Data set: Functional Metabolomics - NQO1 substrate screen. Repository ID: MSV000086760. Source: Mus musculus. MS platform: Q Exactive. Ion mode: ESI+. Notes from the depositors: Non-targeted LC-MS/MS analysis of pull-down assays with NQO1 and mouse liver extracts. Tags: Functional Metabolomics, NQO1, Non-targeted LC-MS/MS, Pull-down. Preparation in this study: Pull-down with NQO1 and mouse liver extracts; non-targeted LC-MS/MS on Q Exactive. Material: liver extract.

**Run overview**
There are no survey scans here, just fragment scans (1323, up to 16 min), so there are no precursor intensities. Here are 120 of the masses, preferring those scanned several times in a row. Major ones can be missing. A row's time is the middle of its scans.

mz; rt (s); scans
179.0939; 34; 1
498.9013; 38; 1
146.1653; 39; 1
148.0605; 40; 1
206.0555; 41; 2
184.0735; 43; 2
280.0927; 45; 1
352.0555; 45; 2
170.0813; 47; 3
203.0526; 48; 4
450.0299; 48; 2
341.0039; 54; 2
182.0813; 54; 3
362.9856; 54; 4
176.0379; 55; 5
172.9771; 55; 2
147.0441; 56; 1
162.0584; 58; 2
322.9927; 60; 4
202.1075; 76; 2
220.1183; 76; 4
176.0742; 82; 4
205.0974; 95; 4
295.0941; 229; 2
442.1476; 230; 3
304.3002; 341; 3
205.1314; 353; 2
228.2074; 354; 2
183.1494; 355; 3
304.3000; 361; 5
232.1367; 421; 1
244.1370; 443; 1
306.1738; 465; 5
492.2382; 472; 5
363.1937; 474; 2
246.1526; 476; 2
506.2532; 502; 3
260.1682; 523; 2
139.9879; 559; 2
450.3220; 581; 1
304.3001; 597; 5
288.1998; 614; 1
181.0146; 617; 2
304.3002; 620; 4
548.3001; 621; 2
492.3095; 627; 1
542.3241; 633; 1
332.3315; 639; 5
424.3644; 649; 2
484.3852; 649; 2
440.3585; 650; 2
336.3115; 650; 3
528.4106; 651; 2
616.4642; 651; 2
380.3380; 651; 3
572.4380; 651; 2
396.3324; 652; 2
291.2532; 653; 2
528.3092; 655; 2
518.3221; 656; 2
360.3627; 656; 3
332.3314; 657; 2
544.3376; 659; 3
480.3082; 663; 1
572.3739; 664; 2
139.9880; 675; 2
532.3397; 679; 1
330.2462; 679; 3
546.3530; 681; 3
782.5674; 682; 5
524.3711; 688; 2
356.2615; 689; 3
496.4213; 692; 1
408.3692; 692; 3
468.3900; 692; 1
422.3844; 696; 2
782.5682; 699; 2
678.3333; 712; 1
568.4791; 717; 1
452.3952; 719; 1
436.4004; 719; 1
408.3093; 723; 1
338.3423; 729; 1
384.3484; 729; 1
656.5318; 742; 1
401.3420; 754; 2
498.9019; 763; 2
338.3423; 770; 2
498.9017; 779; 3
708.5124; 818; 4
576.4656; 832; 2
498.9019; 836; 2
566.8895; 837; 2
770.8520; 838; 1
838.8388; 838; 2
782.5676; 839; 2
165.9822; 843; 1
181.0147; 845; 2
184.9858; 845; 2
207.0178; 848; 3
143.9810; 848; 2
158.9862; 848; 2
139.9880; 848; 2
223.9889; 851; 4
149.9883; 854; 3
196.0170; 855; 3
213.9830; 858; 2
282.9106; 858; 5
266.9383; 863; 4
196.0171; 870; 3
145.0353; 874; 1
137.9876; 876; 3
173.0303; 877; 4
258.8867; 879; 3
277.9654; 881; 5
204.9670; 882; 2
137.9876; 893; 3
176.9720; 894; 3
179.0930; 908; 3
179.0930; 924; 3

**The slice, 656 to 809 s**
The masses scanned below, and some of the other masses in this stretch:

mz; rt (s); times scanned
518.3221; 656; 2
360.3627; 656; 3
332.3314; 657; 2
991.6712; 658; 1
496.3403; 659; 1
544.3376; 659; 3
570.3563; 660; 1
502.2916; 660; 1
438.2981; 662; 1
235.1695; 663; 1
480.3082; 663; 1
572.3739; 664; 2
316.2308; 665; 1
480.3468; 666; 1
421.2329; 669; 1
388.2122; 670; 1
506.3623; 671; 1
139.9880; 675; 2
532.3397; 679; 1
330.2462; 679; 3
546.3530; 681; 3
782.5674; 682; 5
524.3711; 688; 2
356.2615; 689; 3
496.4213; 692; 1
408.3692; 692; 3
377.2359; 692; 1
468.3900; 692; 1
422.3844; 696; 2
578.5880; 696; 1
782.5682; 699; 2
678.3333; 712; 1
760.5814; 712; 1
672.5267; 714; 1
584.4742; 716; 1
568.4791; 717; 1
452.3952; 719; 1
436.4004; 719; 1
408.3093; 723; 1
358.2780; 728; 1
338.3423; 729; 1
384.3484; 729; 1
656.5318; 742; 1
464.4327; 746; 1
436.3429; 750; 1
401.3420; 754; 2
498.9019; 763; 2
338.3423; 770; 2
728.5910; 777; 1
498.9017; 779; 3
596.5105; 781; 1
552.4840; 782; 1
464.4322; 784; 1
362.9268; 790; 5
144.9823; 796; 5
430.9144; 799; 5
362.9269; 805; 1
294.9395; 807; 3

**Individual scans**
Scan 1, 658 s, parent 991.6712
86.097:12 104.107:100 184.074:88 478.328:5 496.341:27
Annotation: Ion formula C48H101N2O14P2+; adduct and structure open. Confidence 0.98.
Annotated peaks:
  86.097 C5H12N+
  104.107 C5H14NO+
  184.074 C5H15NO4P+

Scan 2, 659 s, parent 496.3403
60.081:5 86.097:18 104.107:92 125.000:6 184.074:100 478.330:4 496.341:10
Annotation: LPC 16:0, C24H50NO7P, [M+H]+; lysophosphatidylcholine by its class-specific fragments.
Annotated peaks:
  60.081 C3H10N+
  86.097 C5H12N+
  104.107 C5H14NO+
  125.000 C2H6O4P+
  184.074 C5H15NO4P+
  478.330 C24H49NO6P+
  496.341 C24H51NO7P+ (precursor)

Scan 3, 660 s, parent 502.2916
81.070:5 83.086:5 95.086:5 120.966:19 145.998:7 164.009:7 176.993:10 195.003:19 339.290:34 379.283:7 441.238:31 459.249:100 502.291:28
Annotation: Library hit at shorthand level: LPE 18:1 | C23H46NO7P | [M+Na]+.
Annotated peaks:
  81.070 C6H9+
  83.086 C6H11+
  95.086 C7H11+
  145.998 C2H6NNaO3P+
  164.009 C2H8NNaO4P+
  176.993 C3H7NaO5P+
  195.003 C3H9NaO6P+
  339.290 C21H39O3+
  379.283 C21H40NaO4+
  441.238 C21H39NaO6P+
  459.249 C21H41NaO7P+
  502.291 C23H46NNaO7P+ (precursor)

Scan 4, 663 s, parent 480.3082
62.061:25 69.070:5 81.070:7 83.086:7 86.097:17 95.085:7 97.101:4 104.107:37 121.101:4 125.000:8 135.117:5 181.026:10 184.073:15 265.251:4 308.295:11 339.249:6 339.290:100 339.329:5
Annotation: Comes out with scan 3, and together they fit one molecule, C23H46NO7P, as [M+Na]+ there and [M+H]+ here. So this ion is probably C23H47NO7P+.
Annotated peaks:
  62.061 C2H8NO+
  69.070 C5H9+
  81.070 C6H9+
  83.086 C6H11+
  86.097 C5H12N+
  95.085 C7H11+
  97.101 C7H13+
  104.107 C5H14NO+
  121.101 C9H13+
  125.000 C2H6O4P+
  135.117 C10H15+
  181.026 C5H10O5P+
  184.073 C5H15NO4P+
  308.295 C20H38NO+
  339.290 C21H39O3+

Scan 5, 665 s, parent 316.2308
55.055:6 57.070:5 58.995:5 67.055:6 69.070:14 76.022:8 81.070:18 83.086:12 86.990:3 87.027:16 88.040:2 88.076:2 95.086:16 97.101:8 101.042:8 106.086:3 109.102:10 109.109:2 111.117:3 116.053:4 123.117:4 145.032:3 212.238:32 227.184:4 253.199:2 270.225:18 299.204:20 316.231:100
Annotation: Ion C17H34NO2S+, likely [M+H]+ of C17H33NO2S; structure open. Confidence 0.97.
Ranked candidates for C17H33NO2S [M+H]+:
  2-tridecyl-1,3-thiazolidine-4-carboxylic acid, CCCCCCCCCCCCCC1NC(C(=O)O)CS1, p=0.42
  not listed, p=0.58
Annotated peaks:
  55.055 C4H7+
  57.070 C4H9+
  58.995 C2H3S+
  67.055 C5H7+
  69.070 C5H9+
  76.022 C2H6NS+
  81.070 C6H9+
  83.086 C6H11+
  86.990 C3H3OS+
  87.027 C4H7S+
  88.040 C3H6NO2+
  88.076 C4H10NO+
  95.086 C7H11+
  97.101 C7H13+
  101.042 C5H9S+
  106.086 C4H12NO2+
  109.102 C8H13+
  111.117 C8H15+
  116.053 C5H10NS+
  123.117 C9H15+
  145.032 C6H9O2S+
  212.238 C14H30N+
  227.184 C14H27S+
  253.199 C16H29S+
  270.225 C16H32NS+
  299.204 C17H31O2S+
  316.231 C17H34NO2S+ (precursor)

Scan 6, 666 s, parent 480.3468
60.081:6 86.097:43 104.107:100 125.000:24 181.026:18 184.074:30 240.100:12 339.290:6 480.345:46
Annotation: Ion formula C24H51NO6P+; adduct and structure open. Confidence 1.00.
Annotated peaks:
  60.081 C3H10N+
  86.097 C5H12N+
  104.107 C5H14NO+
  125.000 C2H6O4P+
  181.026 C5H10O5P+
  184.074 C5H15NO4P+
  240.100 C8H19NO5P+
  339.290 C21H39O3+
  480.345 C24H51NO6P+ (precursor)

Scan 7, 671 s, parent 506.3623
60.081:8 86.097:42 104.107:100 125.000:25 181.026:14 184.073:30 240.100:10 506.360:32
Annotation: Lipid LPC O-18:2 (C26H52NO6P, [M+H]+); chains and positions are not fixed. Confidence 0.92.
Annotated peaks:
  60.081 C3H10N+
  86.097 C5H12N+
  104.107 C5H14NO+
  125.000 C2H6O4P+
  181.026 C5H10O5P+
  184.073 C5H15NO4P+
  240.100 C8H19NO5P+
  506.360 C26H53NO6P+ (precursor)

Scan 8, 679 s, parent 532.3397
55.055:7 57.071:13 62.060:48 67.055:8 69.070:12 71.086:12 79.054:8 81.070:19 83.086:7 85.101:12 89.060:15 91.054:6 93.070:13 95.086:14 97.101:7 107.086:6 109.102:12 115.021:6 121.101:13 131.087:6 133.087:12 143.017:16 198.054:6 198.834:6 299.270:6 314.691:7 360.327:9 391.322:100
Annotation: lysophosphatidylethanolamine; LPE 22:3; C27H50NO7P; [M+H]+. Double-bond position and branching are not determined.
Annotated peaks:
  55.055 C4H7+
  57.071 C4H9+
  62.060 C2H8NO+
  67.055 C5H7+
  69.070 C5H9+
  71.086 C5H11+
  79.054 C6H7+
  81.070 C6H9+
  83.086 C6H11+
  85.101 C6H13+
  91.054 C7H7+
  93.070 C7H9+
  95.086 C7H11+
  97.101 C7H13+
  107.086 C8H11+
  109.102 C8H13+
  121.101 C9H13+
  360.327 C24H42NO+
  391.322 C25H43O3+

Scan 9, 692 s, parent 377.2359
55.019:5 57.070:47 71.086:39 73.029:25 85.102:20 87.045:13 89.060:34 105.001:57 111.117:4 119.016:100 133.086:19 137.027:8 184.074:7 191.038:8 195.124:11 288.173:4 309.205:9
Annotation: Ion formula probably C19H37O5S+. Confidence 0.89.
Annotated peaks:
  55.019 C3H3O+
  57.070 C4H9+
  71.086 C5H11+
  73.029 C3H5O2+
  85.102 C6H13+
  87.045 C4H7O2+
  105.001 C3H5O2S+
  111.117 C8H15+
  119.016 C4H7O2S+
  137.027 C4H9O3S+
  191.038 C7H11O4S+
  195.124 C8H19O5+

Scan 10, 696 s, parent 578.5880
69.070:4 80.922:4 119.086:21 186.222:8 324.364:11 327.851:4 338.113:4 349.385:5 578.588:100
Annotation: Ion formula C38H76NO2+; adduct and structure open. Confidence 0.92.
Annotated peaks:
  69.070 C5H9+
  119.086 C9H11+
  186.222 C12H28N+
  578.588 C38H76NO2+ (precursor)

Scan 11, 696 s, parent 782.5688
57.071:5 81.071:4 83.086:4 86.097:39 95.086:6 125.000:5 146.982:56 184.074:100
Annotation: Ion formula C42H82NNaO8P+; adduct and structure open. Confidence 0.95.
Annotated peaks:
  57.071 C4H9+
  81.071 C6H9+
  83.086 C6H11+
  86.097 C5H12N+
  95.086 C7H11+
  146.982 C2H5NaO4P+

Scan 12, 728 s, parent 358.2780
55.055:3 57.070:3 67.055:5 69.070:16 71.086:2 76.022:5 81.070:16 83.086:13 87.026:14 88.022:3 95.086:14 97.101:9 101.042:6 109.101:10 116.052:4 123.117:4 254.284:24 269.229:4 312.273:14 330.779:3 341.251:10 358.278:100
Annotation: Ion C20H40NO2S+, likely [M+H]+ of C20H39NO2S; structure open. Confidence 0.92.
Ranked candidates for C20H39NO2S [M+H]+:
  CCCCCCCCCCCCCCCCC1NC(C(=O)O)CS1 (in silico), p=0.23
  not listed, p=0.77
Annotated peaks:
  55.055 C4H7+
  57.070 C4H9+
  67.055 C5H7+
  69.070 C5H9+
  71.086 C5H11+
  76.022 C2H6NS+
  81.070 C6H9+
  83.086 C6H11+
  87.026 C4H7S+
  88.022 C3H6NS+
  95.086 C7H11+
  97.101 C7H13+
  101.042 C5H9S+
  109.101 C8H13+
  116.052 C5H10NS+
  123.117 C9H15+
  254.284 C17H36N+
  269.229 C17H33S+
  312.273 C19H38NS+
  341.251 C20H37O2S+
  358.278 C20H40NO2S+ (precursor)

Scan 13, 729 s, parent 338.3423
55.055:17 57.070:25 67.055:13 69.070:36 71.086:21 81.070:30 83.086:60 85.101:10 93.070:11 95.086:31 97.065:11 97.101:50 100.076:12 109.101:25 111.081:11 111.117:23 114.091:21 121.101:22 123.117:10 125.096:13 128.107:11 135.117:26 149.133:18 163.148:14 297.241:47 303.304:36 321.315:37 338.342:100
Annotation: Ion formula C22H44NO+; adduct and structure open. May be an in-source fragment. Confidence 1.00.
Annotated peaks:
  55.055 C4H7+
  57.070 C4H9+
  67.055 C5H7+
  69.070 C5H9+
  71.086 C5H11+
  81.070 C6H9+
  83.086 C6H11+
  85.101 C6H13+
  93.070 C7H9+
  95.086 C7H11+
  97.065 C6H9O+
  97.101 C7H13+
  100.076 C5H10NO+
  109.101 C8H13+
  111.081 C7H11O+
  111.117 C8H15+
  114.091 C6H12NO+
  121.101 C9H13+
  123.117 C9H15+
  125.096 C8H13O+
  128.107 C7H14NO+
  135.117 C10H15+
  149.133 C11H17+
  163.148 C12H19+
  303.304 C22H39+
  321.315 C22H41O+
  338.342 C22H44NO+ (precursor)

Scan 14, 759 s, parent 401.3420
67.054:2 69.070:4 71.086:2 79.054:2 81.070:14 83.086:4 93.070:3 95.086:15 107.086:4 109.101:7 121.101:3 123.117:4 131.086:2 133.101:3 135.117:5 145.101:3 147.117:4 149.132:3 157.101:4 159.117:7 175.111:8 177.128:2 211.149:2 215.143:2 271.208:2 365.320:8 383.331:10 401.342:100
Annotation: [M+H]+ of C27H44O2. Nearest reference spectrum 7-Oxocholesterol, CC(C)CCCC(C)C1CCC2C3C(=O)C=C4CC(O)CCC4(C)C3CCC12C; the fit is partial, so an isomer is as likely.
Annotated peaks:
  67.054 C5H7+
  69.070 C5H9+
  81.070 C6H9+
  83.086 C6H11+
  93.070 C7H9+
  95.086 C7H11+
  107.086 C8H11+
  109.101 C8H13+
  121.101 C9H13+
  123.117 C9H15+
  131.086 C10H11+
  133.101 C10H13+
  135.117 C10H15+
  145.101 C11H13+
  147.117 C11H15+
  149.132 C11H17+
  157.101 C12H13+
  159.117 C12H15+
  175.111 C12H15O+
  177.128 C12H17O+
  211.149 C16H19+
  215.143 C15H19O+
  365.320 C27H41+
  383.331 C27H43O+
  401.342 C27H45O2+ (precursor)

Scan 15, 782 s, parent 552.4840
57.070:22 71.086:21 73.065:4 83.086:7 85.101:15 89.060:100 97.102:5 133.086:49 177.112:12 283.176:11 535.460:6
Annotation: [M+NH4]+ of C30H62O7; a weak lead is CCCCCCCCCCCCCCCCCCOCCOCCOCCOCCOCCOCCO or something close to it. Confidence 0.67.
Annotated peaks:
  57.070 C4H9+
  71.086 C5H11+
  73.065 C4H9O+
  83.086 C6H11+
  85.101 C6H13+
  97.102 C7H13+
  283.176 C12H27O7+

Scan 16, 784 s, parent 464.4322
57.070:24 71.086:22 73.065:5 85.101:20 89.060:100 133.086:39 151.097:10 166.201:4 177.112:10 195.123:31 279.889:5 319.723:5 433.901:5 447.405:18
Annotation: [M+NH4]+ of C26H54O5; a weak lead is 2-[2-[2-(2-octadecoxyethoxy)ethoxy]ethoxy]ethanol, CCCCCCCCCCCCCCCCCCOCCOCCOCCOCCO or something close to it. Confidence 0.52.
Ranked candidates for C26H54O5 [M+NH4]+:
  2-[2-[2-(2-octadecoxyethoxy)ethoxy]ethoxy]ethanol, CCCCCCCCCCCCCCCCCCOCCOCCOCCOCCO, p=0.39
  not listed, p=0.61
Annotated peaks:
  57.070 C4H9+
  71.086 C5H11+
  73.065 C4H9O+
  85.101 C6H13+
  151.097 C6H15O4+
  195.123 C8H19O5+
  447.405 C26H55O5+

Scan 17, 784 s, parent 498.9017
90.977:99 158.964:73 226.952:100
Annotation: Likely salt cluster ion. Confidence 0.96.

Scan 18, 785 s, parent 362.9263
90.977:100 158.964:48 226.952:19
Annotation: Likely salt cluster ion. Confidence 0.80.

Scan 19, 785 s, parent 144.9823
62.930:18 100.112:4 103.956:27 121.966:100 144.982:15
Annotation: Likely inorganic or metal-containing ion. Confidence 0.80.

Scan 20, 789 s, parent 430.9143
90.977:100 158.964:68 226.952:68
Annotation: Likely salt cluster ion. Confidence 0.84.

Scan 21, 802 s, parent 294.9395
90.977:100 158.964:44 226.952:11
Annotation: Likely salt cluster ion. Confidence 0.80.

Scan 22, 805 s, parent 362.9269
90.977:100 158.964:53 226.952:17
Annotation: Likely salt cluster ion. Confidence 0.94.

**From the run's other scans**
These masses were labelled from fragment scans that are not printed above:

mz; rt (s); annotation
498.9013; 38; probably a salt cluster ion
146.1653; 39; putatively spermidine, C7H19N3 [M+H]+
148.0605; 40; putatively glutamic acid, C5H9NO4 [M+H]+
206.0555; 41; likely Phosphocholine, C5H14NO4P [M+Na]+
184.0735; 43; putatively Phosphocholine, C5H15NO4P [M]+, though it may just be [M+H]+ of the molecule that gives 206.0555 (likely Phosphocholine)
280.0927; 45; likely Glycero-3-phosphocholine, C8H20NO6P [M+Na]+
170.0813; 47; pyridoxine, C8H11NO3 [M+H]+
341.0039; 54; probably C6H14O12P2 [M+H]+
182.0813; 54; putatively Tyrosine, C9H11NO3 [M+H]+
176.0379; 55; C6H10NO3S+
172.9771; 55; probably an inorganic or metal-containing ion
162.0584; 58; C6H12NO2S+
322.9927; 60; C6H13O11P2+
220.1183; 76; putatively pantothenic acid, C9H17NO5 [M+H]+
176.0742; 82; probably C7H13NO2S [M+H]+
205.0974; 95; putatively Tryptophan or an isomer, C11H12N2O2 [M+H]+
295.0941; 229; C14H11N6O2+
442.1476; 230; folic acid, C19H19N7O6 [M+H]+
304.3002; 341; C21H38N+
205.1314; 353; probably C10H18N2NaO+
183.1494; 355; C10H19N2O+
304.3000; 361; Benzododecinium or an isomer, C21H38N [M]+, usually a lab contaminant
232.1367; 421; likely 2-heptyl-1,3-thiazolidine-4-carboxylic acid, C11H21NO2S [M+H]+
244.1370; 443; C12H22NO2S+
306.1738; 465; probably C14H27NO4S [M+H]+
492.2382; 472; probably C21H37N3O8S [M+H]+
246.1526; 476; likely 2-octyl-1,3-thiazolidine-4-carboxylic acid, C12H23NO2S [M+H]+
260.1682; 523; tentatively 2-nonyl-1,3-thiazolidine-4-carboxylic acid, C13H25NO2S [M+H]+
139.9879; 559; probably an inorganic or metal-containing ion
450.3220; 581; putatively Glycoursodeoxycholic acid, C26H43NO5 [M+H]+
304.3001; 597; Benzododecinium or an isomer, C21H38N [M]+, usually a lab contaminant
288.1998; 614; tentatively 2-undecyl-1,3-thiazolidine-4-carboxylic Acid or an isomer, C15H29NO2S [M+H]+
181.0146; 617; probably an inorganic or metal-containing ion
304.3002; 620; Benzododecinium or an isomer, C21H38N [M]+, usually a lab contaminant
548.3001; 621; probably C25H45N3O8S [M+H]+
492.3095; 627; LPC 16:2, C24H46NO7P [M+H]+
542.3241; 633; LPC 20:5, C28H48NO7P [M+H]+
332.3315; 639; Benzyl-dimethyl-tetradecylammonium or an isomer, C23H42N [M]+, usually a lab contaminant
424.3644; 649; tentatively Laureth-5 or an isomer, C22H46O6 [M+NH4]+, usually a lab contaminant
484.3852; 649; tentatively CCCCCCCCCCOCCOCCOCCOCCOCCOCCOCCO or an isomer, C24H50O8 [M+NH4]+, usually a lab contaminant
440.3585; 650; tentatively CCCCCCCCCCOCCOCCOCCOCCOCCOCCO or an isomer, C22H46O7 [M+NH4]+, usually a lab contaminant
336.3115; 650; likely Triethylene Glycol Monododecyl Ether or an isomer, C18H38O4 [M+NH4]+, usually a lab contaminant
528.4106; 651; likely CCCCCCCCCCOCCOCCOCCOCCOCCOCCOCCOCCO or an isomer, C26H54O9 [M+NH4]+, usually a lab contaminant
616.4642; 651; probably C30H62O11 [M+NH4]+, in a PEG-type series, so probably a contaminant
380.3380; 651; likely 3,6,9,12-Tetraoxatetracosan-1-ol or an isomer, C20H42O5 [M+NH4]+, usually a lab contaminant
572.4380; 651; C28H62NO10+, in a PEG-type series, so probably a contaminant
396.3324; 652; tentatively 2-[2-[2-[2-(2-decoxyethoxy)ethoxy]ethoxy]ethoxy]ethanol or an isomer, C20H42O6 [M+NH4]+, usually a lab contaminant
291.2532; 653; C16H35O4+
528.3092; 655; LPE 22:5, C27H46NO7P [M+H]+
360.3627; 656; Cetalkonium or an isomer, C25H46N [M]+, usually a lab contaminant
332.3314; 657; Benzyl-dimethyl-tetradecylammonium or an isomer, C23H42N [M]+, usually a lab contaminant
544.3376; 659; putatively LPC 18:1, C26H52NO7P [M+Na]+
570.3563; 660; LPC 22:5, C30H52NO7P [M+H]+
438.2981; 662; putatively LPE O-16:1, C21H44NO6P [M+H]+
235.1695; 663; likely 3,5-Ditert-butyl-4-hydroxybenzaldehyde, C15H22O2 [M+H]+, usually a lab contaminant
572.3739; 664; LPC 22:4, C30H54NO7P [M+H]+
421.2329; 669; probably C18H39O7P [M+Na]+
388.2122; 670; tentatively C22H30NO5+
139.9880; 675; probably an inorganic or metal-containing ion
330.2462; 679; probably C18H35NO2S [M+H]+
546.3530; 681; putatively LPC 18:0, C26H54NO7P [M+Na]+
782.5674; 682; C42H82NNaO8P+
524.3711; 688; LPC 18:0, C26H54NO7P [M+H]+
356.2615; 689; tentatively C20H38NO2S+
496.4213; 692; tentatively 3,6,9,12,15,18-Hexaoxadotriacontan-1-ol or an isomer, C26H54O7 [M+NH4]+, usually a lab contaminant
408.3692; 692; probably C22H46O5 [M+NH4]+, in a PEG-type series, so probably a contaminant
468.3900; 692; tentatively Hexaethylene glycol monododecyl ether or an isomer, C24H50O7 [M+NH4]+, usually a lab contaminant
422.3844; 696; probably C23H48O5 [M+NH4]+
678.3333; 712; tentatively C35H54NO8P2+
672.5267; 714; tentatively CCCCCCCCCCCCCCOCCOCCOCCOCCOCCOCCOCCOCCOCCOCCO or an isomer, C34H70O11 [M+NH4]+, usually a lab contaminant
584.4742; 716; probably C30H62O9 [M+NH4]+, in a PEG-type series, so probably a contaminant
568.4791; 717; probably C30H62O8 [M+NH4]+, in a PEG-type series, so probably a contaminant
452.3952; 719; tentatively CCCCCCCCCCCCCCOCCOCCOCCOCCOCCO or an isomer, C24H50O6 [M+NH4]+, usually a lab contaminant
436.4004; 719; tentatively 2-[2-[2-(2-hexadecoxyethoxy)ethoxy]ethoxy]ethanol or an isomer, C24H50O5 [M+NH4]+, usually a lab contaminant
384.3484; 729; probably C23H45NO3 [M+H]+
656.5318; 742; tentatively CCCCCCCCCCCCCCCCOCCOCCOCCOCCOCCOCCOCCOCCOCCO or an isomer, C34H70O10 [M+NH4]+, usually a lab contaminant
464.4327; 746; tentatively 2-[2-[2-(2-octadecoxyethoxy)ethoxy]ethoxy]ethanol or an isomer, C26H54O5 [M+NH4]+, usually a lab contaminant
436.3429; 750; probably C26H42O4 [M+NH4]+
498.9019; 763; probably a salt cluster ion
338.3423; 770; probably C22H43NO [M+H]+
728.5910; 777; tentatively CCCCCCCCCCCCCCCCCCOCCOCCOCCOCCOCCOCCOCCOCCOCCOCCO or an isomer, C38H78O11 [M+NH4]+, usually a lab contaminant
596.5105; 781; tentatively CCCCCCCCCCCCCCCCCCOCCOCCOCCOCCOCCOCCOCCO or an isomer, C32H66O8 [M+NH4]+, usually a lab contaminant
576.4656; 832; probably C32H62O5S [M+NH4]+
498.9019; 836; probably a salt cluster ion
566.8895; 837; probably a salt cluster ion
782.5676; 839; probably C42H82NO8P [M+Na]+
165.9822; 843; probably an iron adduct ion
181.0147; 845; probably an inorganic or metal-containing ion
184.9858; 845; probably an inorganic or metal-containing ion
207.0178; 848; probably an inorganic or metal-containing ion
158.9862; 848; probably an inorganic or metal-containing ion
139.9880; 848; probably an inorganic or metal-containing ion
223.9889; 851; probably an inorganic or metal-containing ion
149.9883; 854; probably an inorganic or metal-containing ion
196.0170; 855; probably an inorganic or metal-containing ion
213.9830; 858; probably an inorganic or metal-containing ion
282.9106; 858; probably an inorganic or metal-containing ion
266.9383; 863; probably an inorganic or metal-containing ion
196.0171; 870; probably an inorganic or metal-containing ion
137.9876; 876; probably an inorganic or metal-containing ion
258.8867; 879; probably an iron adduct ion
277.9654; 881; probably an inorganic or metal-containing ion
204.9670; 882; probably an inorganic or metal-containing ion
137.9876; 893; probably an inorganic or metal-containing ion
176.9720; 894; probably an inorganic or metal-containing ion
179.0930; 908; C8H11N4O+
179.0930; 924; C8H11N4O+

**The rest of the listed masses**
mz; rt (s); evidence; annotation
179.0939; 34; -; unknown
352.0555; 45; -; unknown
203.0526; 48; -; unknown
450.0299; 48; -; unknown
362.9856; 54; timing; probably [M+Na]+ of the molecule that gives 341.0039 (C6H14O12P2)
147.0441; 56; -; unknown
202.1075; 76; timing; probably [M+H-H2O]+ of the molecule that gives 220.1183 (putatively pantothenic acid)
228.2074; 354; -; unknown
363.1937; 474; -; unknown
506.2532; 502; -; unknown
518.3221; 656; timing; probably [M+Na]+ of the molecule that gives 496.3403 (LPC 16:0)
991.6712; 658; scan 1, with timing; probably [2M+H]+ of the molecule that gives 496.3403 (LPC 16:0)
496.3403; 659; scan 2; LPC 16:0, C24H50NO7P [M+H]+
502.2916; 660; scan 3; putatively LPE 18:1, C23H46NO7P [M+Na]+
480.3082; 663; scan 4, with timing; probably [M+H]+ of the molecule that gives 502.2916 (putatively LPE 18:1)
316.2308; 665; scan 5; probably C17H33NO2S [M+H]+
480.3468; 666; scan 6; C24H51NO6P+
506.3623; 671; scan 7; LPC O-18:2, C26H52NO6P [M+H]+
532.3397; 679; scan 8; LPE 22:3, C27H50NO7P [M+H]+
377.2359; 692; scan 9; tentatively C19H37O5S+
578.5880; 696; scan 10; C38H76NO2+
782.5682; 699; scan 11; C42H82NNaO8P+
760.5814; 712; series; probably an ethoxylated polymer, in a series with steps of C2H4O
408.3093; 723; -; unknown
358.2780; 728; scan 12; probably C20H39NO2S [M+H]+
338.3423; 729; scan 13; C22H44NO+
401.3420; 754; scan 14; tentatively 7-Oxocholesterol or an isomer, C27H44O2 [M+H]+
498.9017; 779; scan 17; probably a salt cluster ion
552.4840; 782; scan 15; tentatively CCCCCCCCCCCCCCCCCCOCCOCCOCCOCCOCCOCCO or an isomer, C30H62O7 [M+NH4]+, usually a lab contaminant
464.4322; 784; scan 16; tentatively 2-[2-[2-(2-octadecoxyethoxy)ethoxy]ethoxy]ethanol or an isomer, C26H54O5 [M+NH4]+, usually a lab contaminant
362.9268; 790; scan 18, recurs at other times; probably a salt cluster ion (perhaps background, or a peak's tail)
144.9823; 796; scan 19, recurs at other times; probably an inorganic or metal-containing ion (perhaps background, or a peak's tail)
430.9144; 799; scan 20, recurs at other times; probably a salt cluster ion (perhaps background, or a peak's tail)
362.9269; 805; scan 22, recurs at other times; probably a salt cluster ion (perhaps background, or a peak's tail)
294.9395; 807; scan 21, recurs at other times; probably a salt cluster ion (perhaps background, or a peak's tail)
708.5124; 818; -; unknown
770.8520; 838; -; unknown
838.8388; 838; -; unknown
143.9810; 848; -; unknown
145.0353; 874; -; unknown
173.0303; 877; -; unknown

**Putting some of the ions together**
- At 54 s, 2 masses probably come from one molecule, C6H14O12P2: 341.0039 [M+H]+ and 362.9856 [M+Na]+.
- At 76 s, 2 masses probably come from one molecule, putatively pantothenic acid (C9H17NO5): 220.1183 [M+H]+ and 202.1075 [M+H-H2O]+.
- At 659 s, 3 masses probably come from one molecule, LPC 16:0 (C24H50NO7P): 496.3403 [M+H]+, 518.3221 [M+Na]+ and 991.6712 [2M+H]+.
- At 660 s, 2 masses probably come from one molecule, putatively LPE 18:1 (C23H46NO7P): 502.2916 [M+Na]+ and 480.3082 [M+H]+.